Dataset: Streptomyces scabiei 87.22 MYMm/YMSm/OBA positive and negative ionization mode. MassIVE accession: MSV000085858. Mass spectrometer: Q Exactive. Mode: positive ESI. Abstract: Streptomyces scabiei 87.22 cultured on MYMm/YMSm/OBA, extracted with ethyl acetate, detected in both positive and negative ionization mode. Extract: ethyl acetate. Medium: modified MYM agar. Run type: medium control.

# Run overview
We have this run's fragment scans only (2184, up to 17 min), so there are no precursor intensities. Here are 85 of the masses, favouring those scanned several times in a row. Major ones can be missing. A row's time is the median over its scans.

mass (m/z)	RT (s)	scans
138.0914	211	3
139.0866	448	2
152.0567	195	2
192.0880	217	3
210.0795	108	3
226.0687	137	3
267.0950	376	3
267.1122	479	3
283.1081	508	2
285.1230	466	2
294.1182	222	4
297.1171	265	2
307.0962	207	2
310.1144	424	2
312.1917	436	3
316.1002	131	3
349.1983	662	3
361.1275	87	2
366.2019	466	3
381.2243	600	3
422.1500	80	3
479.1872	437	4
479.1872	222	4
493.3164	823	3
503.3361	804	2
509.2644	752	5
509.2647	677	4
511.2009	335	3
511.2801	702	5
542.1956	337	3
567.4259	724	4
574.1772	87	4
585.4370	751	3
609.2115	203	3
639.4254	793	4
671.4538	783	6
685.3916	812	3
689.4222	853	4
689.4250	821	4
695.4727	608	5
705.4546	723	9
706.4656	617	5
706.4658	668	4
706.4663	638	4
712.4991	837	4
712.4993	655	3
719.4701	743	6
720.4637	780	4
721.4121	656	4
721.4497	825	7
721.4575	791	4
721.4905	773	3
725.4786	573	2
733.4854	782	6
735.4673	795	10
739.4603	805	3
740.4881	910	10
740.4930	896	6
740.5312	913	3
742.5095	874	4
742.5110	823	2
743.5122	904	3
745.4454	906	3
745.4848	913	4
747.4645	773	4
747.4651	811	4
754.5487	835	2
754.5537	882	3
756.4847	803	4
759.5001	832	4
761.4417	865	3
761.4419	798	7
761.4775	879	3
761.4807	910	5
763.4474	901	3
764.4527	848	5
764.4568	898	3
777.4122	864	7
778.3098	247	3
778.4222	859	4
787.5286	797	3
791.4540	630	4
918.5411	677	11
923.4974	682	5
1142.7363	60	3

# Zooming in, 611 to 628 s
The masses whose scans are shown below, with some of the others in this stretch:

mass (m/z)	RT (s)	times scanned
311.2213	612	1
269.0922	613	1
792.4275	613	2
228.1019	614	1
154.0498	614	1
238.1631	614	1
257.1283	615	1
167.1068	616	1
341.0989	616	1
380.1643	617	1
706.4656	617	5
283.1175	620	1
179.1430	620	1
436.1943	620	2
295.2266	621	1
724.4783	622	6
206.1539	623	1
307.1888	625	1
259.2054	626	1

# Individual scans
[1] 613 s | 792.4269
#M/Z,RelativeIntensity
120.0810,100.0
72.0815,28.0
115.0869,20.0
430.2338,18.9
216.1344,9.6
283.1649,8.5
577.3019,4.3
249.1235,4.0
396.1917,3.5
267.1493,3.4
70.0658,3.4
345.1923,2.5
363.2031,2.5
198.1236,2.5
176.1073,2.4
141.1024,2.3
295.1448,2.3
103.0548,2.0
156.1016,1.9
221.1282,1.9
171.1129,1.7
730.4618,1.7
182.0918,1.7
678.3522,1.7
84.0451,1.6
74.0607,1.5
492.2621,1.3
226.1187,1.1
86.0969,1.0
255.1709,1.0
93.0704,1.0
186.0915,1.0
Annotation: Fragments: 120.0810 C8H10N+, 72.0815 C4H10N+. Best ion formula, uncertain: C41H58N7O9+. (p = 0.79)

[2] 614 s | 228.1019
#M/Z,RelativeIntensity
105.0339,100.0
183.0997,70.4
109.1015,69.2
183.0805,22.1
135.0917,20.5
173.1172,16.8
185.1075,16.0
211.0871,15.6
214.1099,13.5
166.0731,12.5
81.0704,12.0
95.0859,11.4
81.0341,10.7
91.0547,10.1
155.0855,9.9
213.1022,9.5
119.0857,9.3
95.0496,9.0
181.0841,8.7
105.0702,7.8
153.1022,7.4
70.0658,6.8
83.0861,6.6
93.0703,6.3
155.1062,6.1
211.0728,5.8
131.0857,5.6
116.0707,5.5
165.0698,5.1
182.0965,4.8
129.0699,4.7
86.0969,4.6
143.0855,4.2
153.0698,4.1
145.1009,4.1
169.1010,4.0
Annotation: Losses from the precursor: CH3NO to 183.0805. Assigned ions: 183.0805 C13H11O+, 105.0339 C7H5O+, 81.0704 C6H9+, 81.0341 C5H5O+. Best ion formula, uncertain: C14H14NO2+.

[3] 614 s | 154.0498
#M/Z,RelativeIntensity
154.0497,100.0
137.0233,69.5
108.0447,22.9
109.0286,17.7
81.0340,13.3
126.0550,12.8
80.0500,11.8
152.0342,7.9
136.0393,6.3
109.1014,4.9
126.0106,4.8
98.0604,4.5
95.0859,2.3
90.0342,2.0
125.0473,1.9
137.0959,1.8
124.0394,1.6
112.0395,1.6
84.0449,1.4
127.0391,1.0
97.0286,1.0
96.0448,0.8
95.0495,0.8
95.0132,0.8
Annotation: Assigned product ions: 137.0233 C7H5O3+, 109.0286 C6H5O2+, 108.0447 C6H6NO+, 81.0340 C5H5O+. Ion C7H8NO3+, likely [M+H]+ of C7H7NO3; structure open. (p = 0.76)

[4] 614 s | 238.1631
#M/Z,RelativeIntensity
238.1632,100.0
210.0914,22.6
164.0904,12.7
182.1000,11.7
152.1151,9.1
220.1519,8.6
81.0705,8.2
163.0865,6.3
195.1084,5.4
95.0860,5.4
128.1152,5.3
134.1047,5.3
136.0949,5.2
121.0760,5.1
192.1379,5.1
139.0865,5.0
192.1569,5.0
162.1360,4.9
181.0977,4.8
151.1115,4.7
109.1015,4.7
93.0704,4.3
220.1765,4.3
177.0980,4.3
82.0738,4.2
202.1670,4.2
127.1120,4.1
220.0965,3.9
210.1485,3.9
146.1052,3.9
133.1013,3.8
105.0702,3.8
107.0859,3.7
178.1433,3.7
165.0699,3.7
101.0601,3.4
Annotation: Losses from the precursor: H2O to 220.1519, CH2O2 to 192.1569, C4H8 to 182.1000, C2H4O2 to 178.1433. By mass alone: 133.1013 C10H13+, 109.1015 C8H13+, 95.0860 C7H11+, 93.0704 C7H9+, 81.0705 C6H9+. No formula scored well. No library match.

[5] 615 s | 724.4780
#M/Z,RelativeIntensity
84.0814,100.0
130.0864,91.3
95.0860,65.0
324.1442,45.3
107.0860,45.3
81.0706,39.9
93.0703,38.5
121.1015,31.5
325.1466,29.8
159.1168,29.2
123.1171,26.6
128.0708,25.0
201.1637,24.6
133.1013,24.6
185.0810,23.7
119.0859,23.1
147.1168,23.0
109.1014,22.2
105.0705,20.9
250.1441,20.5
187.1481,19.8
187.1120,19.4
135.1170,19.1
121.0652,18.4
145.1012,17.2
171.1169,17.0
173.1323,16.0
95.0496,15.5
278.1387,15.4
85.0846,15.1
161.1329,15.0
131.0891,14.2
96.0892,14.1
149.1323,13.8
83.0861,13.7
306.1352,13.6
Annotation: Candidate ion formulas, none certain: C43H66NO8+, score 0.60. The first would be C43H65NO8 as [M+H]+. If C43H66NO8+: assigned ions: 324.1442 C16H22NO6+, 130.0864 C6H12NO2+, 95.0860 C7H11+, 84.0814 C5H10N+. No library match.

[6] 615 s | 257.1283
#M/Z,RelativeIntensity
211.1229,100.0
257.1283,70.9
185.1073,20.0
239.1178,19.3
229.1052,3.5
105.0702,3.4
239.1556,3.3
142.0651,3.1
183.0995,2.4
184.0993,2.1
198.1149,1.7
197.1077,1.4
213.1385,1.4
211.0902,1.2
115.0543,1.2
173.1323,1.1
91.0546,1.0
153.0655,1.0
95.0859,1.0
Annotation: Assigned product ions: 239.1178 C15H15N2O+, 211.1229 C14H15N2+, 185.1073 C12H13N2+. Composition C15H17N2O2+; not identified further. (p = 1.00)

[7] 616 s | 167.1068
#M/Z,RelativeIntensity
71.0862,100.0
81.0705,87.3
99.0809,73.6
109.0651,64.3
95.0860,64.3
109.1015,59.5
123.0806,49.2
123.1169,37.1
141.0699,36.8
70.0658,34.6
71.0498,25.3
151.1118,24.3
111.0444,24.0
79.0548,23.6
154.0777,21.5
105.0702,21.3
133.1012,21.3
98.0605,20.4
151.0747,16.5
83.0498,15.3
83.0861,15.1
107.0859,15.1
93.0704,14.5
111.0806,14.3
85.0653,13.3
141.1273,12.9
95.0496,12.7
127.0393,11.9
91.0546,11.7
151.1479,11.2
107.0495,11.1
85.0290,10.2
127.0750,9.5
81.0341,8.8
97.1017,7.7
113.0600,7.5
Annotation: Losses from the precursor: CO2 to 123.1169, C4H8 to 111.0444, C2H4O2 to 107.0859. By mass alone: 109.1015 C8H13+, 109.0651 C7H9O+, 99.0809 C6H11O+, 95.0860 C7H11+, 81.0705 C6H9+. No formula scored well. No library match.

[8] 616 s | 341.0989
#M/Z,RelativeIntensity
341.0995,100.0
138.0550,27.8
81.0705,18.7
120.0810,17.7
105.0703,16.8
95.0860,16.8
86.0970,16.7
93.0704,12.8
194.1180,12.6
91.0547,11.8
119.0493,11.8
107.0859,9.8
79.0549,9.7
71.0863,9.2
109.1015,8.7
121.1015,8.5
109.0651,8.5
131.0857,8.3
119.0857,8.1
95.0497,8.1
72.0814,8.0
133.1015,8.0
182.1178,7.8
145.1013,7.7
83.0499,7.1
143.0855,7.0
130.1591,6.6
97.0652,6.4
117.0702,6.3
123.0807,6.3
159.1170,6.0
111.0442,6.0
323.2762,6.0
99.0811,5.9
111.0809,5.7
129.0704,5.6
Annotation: By mass alone: 138.0550 C7H8NO2+, 120.0810 C8H10N+, 105.0703 C8H9+, 95.0860 C7H11+, 81.0705 C6H9+. Possible markers: 120.0810 (phenylalanine immonium). Candidate ion formulas, none certain: C15H21N2O3S2+, score 0.30. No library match.

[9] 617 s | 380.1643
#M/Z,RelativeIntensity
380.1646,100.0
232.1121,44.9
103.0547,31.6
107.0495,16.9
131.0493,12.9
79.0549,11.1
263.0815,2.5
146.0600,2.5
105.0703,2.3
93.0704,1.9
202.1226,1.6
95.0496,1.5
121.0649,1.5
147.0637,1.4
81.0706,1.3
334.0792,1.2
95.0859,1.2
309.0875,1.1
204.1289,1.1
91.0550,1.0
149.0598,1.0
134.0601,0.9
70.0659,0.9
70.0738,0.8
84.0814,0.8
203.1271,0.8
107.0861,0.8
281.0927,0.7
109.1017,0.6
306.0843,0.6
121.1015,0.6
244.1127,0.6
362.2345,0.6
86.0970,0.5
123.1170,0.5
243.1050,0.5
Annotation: Ion C26H22NO2+, likely [M]+ of C26H22NO2; structure open. (p = 0.73).
Ranked candidates for C26H22NO2 [M]+:
- O=C(O)C(Cc1ccccc1)[n+]1cc(-c2ccccc2)cc(-c2ccccc2)c1 (in silico), p=0.07
- O=C(O)C(Cc1ccccc1)[n+]1c(-c2ccccc2)cccc1-c1ccccc1 (in silico), p=0.05
- none of these, p=0.88

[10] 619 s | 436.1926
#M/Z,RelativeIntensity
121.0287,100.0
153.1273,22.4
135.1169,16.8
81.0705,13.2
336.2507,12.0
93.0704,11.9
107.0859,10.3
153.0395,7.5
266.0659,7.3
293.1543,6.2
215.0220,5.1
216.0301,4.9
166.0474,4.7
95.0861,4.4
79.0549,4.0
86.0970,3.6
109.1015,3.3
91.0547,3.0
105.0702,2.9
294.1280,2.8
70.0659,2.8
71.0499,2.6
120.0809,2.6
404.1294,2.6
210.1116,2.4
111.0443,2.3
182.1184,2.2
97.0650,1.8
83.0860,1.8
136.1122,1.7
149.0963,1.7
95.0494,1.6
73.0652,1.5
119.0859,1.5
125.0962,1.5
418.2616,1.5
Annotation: By mass alone: 153.1273 C10H17O+, 135.1169 C10H15+, 107.0859 C8H11+, 93.0704 C7H9+, 81.0705 C6H9+. No formula scored well. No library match.

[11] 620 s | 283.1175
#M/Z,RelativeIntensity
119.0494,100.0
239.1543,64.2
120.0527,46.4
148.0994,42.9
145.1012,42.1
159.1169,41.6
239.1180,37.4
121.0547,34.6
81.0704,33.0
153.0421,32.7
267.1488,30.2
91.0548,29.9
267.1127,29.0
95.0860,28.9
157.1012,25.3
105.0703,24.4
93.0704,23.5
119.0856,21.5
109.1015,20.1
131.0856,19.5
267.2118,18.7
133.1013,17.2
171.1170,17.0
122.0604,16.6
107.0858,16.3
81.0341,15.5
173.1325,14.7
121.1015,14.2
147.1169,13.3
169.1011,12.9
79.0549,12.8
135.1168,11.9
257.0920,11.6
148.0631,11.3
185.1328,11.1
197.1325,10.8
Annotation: Losses from the precursor: C6H8O6 to 107.0858. By mass alone: 145.1012 C11H13+, 105.0703 C8H9+, 95.0860 C7H11+, 91.0548 C7H7+, 81.0704 C6H9+. Possible markers: 91.0548 (benzyl or tropylium). No formula scored well. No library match.

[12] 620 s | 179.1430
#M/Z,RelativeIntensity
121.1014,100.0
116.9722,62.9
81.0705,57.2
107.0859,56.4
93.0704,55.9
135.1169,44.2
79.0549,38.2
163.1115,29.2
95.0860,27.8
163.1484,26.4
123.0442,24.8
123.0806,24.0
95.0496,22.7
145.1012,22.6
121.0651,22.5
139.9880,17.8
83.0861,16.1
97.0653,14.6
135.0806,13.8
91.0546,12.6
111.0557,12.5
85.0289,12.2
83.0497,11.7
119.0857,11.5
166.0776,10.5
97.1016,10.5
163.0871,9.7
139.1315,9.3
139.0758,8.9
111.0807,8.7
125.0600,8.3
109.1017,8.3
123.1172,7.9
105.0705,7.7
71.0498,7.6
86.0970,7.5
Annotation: Assigned product ions: 121.1014 C9H13+, 107.0859 C8H11+, 93.0704 C7H9+, 81.0705 C6H9+. Composition C12H19O+; not identified further. (p = 1.00)

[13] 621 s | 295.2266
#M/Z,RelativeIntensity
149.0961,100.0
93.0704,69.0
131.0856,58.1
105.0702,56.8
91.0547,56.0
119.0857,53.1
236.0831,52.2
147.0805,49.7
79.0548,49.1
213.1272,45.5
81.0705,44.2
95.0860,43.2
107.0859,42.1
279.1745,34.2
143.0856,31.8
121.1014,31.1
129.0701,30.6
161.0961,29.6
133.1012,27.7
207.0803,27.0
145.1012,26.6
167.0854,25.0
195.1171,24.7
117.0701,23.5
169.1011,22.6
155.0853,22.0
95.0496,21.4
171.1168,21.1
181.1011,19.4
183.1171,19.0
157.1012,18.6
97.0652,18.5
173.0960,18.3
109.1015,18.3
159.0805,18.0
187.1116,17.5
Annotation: Fragment formulas: 149.0961 C10H13O+, 93.0704 C7H9+. Ion C18H31O3+, likely [M+H]+ of C18H30O3; structure open. (p = 0.84)

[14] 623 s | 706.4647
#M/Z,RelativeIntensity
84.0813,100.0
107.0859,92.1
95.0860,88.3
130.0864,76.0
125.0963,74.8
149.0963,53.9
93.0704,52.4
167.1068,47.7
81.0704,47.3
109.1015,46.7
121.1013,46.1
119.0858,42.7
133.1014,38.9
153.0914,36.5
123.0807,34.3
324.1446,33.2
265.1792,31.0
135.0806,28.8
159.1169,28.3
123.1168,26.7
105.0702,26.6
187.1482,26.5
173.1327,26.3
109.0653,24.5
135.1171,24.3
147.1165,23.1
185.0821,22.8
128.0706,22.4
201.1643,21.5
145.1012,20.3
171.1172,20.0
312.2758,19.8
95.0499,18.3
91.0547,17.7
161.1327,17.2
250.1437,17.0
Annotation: Candidate ion formulas, none certain: C36H69NO10P+, score 0.64; C38H64N3O9+, score 0.12. If C36H69NO10P+: fragment formulas: 107.0859 C8H11+, 84.0813 C5H10N+. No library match.

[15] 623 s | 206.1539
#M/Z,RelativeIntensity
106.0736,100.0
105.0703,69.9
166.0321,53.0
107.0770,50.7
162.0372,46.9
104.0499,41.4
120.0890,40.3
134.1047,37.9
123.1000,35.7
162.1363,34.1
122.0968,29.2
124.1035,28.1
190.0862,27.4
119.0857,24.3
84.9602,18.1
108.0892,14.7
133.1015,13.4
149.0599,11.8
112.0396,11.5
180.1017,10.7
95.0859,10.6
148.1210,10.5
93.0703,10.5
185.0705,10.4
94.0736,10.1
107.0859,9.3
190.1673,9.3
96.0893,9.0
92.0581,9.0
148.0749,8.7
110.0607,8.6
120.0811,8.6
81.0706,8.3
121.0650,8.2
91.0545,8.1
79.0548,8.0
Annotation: Peaks explained: 133.1015 C10H13+, 122.0968 C8H12N+, 119.0857 C9H11+, 105.0703 C8H9+, 104.0499 C7H6N+, 95.0859 C7H11+. Ion C13H20NO+, likely [M+H]+ of C13H19NO; structure open. Some main peaks are unassigned, so the spectrum may be mixed.

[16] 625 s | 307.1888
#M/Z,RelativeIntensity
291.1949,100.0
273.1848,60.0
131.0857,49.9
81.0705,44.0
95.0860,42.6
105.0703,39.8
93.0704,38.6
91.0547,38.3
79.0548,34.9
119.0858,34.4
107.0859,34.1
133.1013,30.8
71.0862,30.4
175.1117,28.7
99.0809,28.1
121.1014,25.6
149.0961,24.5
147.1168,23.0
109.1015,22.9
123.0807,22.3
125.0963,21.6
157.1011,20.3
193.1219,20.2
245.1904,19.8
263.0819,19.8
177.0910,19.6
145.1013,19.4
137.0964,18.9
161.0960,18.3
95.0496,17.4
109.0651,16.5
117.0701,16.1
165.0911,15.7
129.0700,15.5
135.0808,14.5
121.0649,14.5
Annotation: Peaks explained: 131.0857 C10H11+, 105.0703 C8H9+, 95.0860 C7H11+, 81.0705 C6H9+. Composition C18H27O4+; not identified further. (p = 0.96)

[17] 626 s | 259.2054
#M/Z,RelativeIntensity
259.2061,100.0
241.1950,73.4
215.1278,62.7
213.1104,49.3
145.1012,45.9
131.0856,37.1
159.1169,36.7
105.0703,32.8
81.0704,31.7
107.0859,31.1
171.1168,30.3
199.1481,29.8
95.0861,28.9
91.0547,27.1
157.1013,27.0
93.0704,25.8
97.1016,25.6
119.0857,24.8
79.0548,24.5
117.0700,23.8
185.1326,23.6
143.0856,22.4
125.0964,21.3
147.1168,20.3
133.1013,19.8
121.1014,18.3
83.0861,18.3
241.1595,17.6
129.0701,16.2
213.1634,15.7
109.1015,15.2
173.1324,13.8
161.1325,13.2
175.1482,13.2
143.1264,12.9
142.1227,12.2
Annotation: Peaks explained: 241.1950 C18H25+, 145.1012 C11H13+, 131.0856 C10H11+. Composition C18H27O+; not identified further. (p = 1.00)

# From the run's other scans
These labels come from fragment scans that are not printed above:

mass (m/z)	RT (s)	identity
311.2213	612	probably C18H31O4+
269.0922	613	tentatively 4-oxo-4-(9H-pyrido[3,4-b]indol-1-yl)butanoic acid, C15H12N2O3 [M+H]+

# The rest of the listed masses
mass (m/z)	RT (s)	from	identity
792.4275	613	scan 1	tentatively C41H58N7O9+
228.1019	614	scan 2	tentatively C14H14NO2+
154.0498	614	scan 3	probably C7H7NO3 [M+H]+
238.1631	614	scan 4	unknown
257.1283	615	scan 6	C15H17N2O2+
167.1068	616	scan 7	unknown
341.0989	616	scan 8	unknown
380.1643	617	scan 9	probably C26H22NO2 [M]+
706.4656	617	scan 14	unknown
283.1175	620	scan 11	unknown
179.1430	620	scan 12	C12H19O+
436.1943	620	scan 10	unknown
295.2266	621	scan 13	probably C18H30O3 [M+H]+
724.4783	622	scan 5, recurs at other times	unknown (perhaps background, or a peak's tail)
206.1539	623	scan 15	probably C13H19NO [M+H]+ (the spectrum may be mixed)
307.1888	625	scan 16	C18H27O4+
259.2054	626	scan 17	C18H27O+